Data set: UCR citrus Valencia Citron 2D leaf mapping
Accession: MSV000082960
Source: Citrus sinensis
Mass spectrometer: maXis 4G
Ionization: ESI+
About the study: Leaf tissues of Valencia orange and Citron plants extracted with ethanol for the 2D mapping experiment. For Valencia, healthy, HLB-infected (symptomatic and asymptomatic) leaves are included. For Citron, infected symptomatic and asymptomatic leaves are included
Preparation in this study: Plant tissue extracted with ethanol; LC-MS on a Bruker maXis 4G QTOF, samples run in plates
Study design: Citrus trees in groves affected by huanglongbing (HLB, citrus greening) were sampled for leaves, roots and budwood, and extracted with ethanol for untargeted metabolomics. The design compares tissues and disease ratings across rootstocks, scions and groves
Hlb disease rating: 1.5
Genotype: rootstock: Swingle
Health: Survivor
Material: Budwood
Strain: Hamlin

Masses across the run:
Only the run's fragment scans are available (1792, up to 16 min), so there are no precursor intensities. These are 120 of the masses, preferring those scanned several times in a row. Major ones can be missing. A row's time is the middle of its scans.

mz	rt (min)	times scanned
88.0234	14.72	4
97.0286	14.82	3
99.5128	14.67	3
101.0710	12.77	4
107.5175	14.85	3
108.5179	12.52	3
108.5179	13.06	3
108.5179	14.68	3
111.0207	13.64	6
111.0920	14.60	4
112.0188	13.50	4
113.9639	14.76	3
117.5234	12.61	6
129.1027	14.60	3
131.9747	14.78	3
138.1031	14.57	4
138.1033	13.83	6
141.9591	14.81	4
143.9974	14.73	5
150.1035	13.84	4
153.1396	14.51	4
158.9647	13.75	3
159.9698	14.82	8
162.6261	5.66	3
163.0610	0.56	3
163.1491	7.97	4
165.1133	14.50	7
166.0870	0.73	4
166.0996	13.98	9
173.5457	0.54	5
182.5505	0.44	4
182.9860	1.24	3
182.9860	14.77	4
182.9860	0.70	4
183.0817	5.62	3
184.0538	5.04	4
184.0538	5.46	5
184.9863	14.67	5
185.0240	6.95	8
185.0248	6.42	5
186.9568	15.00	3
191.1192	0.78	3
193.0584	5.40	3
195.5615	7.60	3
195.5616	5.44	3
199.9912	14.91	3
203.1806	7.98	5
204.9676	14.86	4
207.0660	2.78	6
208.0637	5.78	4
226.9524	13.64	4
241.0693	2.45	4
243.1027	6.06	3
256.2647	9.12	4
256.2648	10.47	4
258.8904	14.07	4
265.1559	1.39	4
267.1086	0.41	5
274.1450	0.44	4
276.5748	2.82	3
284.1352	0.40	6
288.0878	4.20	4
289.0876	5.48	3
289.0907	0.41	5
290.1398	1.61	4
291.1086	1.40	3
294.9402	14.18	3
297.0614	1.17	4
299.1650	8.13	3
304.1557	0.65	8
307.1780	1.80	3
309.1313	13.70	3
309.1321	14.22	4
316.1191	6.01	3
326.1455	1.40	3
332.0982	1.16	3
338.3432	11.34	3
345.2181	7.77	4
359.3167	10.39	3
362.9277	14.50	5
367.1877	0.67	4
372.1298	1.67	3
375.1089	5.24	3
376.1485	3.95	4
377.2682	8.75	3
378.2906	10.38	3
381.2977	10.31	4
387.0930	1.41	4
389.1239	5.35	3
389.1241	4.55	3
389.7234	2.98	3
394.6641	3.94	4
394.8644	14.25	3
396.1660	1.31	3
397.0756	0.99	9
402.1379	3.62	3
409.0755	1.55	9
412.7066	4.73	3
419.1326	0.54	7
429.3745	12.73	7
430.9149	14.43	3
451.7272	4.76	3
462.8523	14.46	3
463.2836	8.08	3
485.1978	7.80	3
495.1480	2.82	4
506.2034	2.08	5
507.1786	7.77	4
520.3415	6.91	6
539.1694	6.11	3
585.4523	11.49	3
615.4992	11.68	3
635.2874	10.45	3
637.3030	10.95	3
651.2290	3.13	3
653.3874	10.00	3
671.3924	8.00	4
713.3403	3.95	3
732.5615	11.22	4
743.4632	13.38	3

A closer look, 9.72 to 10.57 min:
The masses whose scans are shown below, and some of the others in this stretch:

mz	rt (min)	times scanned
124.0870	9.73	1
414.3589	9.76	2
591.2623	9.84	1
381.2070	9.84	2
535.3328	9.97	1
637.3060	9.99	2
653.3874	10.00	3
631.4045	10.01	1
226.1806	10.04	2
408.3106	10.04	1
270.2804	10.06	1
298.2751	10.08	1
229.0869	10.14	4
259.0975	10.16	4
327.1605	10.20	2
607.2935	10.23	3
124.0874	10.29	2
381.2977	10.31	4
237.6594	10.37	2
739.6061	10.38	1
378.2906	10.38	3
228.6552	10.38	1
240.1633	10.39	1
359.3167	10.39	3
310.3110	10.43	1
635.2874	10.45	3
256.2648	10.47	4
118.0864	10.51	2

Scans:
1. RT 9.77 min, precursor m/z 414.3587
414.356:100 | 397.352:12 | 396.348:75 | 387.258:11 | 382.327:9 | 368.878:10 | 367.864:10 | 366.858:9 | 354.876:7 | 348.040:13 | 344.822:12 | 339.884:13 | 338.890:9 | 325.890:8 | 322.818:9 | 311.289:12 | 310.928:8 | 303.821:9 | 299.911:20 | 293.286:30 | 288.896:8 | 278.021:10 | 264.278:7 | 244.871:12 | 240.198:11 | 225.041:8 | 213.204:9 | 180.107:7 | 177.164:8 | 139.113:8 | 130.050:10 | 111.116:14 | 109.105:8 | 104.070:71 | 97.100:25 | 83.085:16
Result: The ion is C24H48NO4+.

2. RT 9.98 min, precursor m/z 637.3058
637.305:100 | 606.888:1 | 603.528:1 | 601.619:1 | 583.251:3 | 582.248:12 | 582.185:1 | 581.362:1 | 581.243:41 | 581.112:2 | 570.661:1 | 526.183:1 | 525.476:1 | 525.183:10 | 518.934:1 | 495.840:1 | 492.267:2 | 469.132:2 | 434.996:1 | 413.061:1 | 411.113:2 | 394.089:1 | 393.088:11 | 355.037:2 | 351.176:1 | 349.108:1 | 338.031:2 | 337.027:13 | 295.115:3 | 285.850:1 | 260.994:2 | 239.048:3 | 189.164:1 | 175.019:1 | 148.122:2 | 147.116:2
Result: Ion formula probably C23H46N6NaO13+. This scan alone may not settle the call. Confidence 0.71.
Assigned peaks:
147.116 C11H15+
581.243 C19H38N6NaO13+
637.305 C23H46N6NaO13+ (precursor)

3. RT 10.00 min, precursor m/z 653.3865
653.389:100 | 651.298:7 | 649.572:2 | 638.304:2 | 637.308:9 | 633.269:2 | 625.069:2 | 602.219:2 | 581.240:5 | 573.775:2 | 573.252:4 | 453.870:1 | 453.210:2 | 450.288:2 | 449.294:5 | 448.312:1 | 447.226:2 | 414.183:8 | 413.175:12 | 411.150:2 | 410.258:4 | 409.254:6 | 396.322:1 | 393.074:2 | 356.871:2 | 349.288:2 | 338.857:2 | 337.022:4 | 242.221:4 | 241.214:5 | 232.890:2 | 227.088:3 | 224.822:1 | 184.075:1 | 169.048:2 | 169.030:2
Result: The ion is C33H58NaO11+. This scan alone may not settle the call.

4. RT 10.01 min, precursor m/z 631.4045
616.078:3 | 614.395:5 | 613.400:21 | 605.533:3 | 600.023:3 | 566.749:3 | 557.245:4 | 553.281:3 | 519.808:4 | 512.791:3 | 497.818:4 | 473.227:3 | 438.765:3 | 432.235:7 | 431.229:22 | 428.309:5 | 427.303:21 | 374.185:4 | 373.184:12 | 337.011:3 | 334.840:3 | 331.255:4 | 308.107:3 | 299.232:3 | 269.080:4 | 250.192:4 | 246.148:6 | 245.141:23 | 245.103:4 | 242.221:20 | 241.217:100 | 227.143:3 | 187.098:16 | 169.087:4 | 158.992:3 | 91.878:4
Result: Ion C33H59O11+, likely [M+H]+ of C33H58O11; structure open. Another ion of the same compound would help confirm this. Confidence 0.75.
Assigned peaks:
187.098 C9H15O4+
241.217 C15H29O2+
373.184 C18H29O8+
427.303 C24H43O6+
431.229 C21H35O9+

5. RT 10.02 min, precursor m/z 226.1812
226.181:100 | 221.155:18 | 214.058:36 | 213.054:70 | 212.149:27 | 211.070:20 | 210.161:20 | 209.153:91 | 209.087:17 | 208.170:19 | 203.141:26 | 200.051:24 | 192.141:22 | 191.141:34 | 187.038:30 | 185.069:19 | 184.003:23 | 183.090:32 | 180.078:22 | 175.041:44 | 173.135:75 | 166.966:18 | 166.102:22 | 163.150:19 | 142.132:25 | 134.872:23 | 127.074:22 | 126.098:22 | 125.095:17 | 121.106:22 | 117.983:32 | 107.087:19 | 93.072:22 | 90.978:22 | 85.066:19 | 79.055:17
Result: Ion formula probably C13H24NO2+. Some main peaks are unassigned, so the spectrum may be mixed.

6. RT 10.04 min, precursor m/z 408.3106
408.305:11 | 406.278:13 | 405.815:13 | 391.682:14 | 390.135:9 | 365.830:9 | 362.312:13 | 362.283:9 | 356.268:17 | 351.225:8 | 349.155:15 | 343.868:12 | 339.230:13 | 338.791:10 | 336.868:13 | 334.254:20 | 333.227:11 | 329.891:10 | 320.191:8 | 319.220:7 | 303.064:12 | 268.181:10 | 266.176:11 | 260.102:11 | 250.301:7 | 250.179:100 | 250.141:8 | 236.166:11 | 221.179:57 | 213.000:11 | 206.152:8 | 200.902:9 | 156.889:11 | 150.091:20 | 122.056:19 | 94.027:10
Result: Ion formula probably C24H42NO4+. Confidence 0.69.
Assigned peaks:
150.091 C9H12NO+
236.166 C14H22NO2+
250.141 C14H20NO3+
250.179 C15H24NO2+
266.176 C15H24NO3+

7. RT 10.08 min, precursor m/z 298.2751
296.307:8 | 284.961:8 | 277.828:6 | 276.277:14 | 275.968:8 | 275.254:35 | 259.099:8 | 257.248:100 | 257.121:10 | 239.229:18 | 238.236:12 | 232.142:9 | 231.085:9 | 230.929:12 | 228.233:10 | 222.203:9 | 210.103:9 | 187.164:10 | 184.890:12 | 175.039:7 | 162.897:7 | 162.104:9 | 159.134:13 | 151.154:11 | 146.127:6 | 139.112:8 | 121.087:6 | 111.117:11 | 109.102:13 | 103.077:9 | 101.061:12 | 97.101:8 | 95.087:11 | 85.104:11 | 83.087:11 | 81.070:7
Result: Ion formula probably C18H36NO2+. Some main peaks are unassigned, so the spectrum may be mixed.

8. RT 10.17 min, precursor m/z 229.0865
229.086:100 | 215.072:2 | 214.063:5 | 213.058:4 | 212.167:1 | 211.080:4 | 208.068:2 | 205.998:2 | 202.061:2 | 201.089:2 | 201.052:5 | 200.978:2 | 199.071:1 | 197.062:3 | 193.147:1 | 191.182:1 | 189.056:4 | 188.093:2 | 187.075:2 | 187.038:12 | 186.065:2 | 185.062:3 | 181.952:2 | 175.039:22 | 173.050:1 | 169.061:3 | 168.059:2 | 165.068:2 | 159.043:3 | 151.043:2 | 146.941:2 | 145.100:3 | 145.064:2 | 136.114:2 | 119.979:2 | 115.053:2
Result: Ion C14H13O3+, likely [M+H]+ of C14H12O3; structure open. Confidence 0.90.
Assigned peaks:
115.053 C9H7+
145.064 C10H9O+
145.100 C11H13+
159.043 C10H7O2+
165.068 C13H9+
175.039 C10H7O3+
187.038 C11H7O3+
187.075 C12H11O2+
189.056 C11H9O3+
215.072 C13H11O3+
229.086 C14H13O3+ (precursor)
Ranked candidates for C14H12O3 [M+H]+:
Seselin, CC1(C)C=Cc2c(ccc3ccc(=O)oc23)O1 0.18
Xanthyletin, CC1(C)C=Cc2cc3ccc(=O)oc3cc2O1 0.11
something else 0.71

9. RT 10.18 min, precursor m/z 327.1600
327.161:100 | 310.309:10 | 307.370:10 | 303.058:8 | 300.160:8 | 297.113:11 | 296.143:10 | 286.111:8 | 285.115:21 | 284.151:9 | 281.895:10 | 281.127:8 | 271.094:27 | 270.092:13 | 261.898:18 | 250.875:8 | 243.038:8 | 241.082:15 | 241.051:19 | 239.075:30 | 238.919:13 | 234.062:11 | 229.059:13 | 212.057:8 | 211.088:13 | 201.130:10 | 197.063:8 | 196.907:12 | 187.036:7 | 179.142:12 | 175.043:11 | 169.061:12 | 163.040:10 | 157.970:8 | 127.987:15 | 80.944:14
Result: Ion formula probably C20H23O4+. Some main peaks are unassigned, so the spectrum may be mixed.

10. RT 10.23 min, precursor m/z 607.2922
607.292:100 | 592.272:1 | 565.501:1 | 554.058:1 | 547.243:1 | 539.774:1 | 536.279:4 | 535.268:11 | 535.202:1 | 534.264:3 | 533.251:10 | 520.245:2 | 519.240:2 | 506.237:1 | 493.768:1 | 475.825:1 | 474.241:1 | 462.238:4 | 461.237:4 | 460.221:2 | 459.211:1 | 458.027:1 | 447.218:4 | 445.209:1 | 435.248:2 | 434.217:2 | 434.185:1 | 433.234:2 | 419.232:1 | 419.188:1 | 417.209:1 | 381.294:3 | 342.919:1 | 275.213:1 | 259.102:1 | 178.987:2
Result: Ion C36H39N4O5+, likely [M+H]+ of C36H38N4O5; structure open. This scan alone may not settle the call. Confidence 0.75.
Assigned peaks:
259.102 C9H15N4O5+
275.213 C17H27N2O+
433.234 C28H33O4+
434.185 C28H24N3O2+
445.209 C27H29N2O4+
460.221 C27H30N3O4+
461.237 C30H29N4O+
462.238 C27H32N3O4+
519.240 C32H31N4O3+
520.245 C34H34NO4+
533.251 C33H33N4O3+
534.264 C35H36NO4+
535.202 C31H27N4O5+
535.268 C33H35N4O3+
536.279 C35H38NO4+
607.292 C36H39N4O5+ (precursor)

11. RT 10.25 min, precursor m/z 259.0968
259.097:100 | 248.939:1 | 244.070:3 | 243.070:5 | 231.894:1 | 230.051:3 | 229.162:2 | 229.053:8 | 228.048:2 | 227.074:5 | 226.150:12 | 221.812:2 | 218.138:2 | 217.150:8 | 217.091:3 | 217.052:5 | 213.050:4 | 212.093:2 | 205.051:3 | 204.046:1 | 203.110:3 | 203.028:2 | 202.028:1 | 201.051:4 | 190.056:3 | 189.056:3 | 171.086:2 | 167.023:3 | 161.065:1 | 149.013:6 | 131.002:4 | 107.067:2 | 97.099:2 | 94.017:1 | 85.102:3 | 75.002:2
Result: The ion is C15H15O4+. This scan alone may not settle the call.

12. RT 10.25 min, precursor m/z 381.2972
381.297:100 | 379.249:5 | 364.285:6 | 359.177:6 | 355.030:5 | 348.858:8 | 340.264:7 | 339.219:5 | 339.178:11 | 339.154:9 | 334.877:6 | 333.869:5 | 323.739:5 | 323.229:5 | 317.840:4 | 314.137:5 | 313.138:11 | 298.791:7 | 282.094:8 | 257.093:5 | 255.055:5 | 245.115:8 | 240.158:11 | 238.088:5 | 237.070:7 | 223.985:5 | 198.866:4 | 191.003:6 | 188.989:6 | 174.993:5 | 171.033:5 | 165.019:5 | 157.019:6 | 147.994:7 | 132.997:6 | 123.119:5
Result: Ion formula probably C23H41O4+. This scan alone may not settle the call.

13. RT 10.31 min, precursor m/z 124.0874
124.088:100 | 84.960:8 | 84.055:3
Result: The ion is C6H10N3+. This scan alone may not settle the call.

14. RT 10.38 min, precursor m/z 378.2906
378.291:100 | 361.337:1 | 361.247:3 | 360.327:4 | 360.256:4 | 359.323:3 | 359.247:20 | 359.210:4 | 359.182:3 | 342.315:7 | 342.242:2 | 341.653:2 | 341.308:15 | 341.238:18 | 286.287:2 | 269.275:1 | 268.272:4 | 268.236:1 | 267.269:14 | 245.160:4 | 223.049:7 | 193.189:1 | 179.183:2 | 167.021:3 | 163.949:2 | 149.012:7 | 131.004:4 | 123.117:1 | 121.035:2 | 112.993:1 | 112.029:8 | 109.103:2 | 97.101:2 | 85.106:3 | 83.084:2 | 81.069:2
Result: Mass differences fit HCl to 342.315. By mass alone: 123.117 C9H15+, 97.101 C7H13+, 83.084 C6H11+.

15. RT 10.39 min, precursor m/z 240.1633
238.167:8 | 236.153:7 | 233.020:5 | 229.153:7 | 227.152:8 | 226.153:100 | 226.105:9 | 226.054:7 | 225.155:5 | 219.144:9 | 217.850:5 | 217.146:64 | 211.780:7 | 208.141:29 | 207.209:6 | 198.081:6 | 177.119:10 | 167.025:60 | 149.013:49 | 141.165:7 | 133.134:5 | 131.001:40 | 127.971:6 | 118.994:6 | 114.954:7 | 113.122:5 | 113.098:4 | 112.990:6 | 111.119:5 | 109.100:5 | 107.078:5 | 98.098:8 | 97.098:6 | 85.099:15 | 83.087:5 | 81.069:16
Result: Unassigned.

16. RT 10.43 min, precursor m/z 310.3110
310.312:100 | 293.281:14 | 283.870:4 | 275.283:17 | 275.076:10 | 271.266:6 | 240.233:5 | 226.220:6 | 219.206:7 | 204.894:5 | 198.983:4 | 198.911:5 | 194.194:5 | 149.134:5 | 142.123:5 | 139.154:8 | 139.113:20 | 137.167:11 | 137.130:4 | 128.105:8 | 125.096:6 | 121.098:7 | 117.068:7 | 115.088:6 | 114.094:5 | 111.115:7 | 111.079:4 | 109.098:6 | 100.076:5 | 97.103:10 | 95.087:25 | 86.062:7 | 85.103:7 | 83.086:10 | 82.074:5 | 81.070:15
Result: Ion formula probably C20H40NO+.

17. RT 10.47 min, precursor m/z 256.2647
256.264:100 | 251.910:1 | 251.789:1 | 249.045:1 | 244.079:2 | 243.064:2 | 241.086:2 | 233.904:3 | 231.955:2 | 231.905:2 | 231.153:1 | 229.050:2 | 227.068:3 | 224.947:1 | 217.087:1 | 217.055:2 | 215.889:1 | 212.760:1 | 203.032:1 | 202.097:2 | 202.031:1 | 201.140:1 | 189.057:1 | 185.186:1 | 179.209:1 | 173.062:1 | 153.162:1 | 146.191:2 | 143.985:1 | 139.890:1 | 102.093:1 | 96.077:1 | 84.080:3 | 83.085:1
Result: Ion formula probably C16H34NO+. This scan alone may not settle the call.

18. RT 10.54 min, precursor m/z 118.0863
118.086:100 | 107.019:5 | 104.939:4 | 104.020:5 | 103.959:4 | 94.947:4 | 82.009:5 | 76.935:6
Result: Ion formula probably C5H12NO2+.

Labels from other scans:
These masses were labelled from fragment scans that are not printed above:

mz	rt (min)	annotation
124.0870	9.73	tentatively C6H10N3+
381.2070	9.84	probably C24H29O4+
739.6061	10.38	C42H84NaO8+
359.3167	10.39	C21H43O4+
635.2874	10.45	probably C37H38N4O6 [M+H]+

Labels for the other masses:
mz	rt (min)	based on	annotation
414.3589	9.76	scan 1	probably C24H48NO4+
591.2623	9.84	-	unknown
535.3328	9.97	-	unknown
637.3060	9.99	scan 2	tentatively C23H46N6NaO13+
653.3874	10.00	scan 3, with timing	probably [M+Na]+ of the molecule that gives 631.4045 (C33H58O11)
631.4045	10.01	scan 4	probably C33H58O11 [M+H]+
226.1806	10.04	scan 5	tentatively C13H24NO2+ (the spectrum may be mixed)
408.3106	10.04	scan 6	tentatively C24H42NO4+
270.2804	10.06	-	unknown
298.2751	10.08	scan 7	tentatively C18H36NO2+ (the spectrum may be mixed)
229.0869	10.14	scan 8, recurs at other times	probably C14H12O3 [M+H]+ (perhaps background, or a peak's tail)
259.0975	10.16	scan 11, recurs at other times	probably C15H15O4+ (perhaps background, or a peak's tail)
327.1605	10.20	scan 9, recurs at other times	tentatively C20H23O4+ (the spectrum may be mixed) (perhaps background, or a peak's tail)
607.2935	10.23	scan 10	probably C36H38N4O5 [M+H]+
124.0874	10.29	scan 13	probably C6H10N3+
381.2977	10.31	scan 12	tentatively C23H41O4+
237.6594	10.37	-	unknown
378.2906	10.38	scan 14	unknown
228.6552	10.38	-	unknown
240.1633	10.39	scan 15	unknown
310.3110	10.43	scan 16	tentatively C20H40NO+
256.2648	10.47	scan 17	tentatively C16H34NO+
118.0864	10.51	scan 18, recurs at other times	tentatively C5H12NO2+ (perhaps background, or a peak's tail)

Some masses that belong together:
- At 10.01 min, 2 masses probably come from one molecule, C33H58O11: 631.4045 [M+H]+ and 653.3874 [M+Na]+.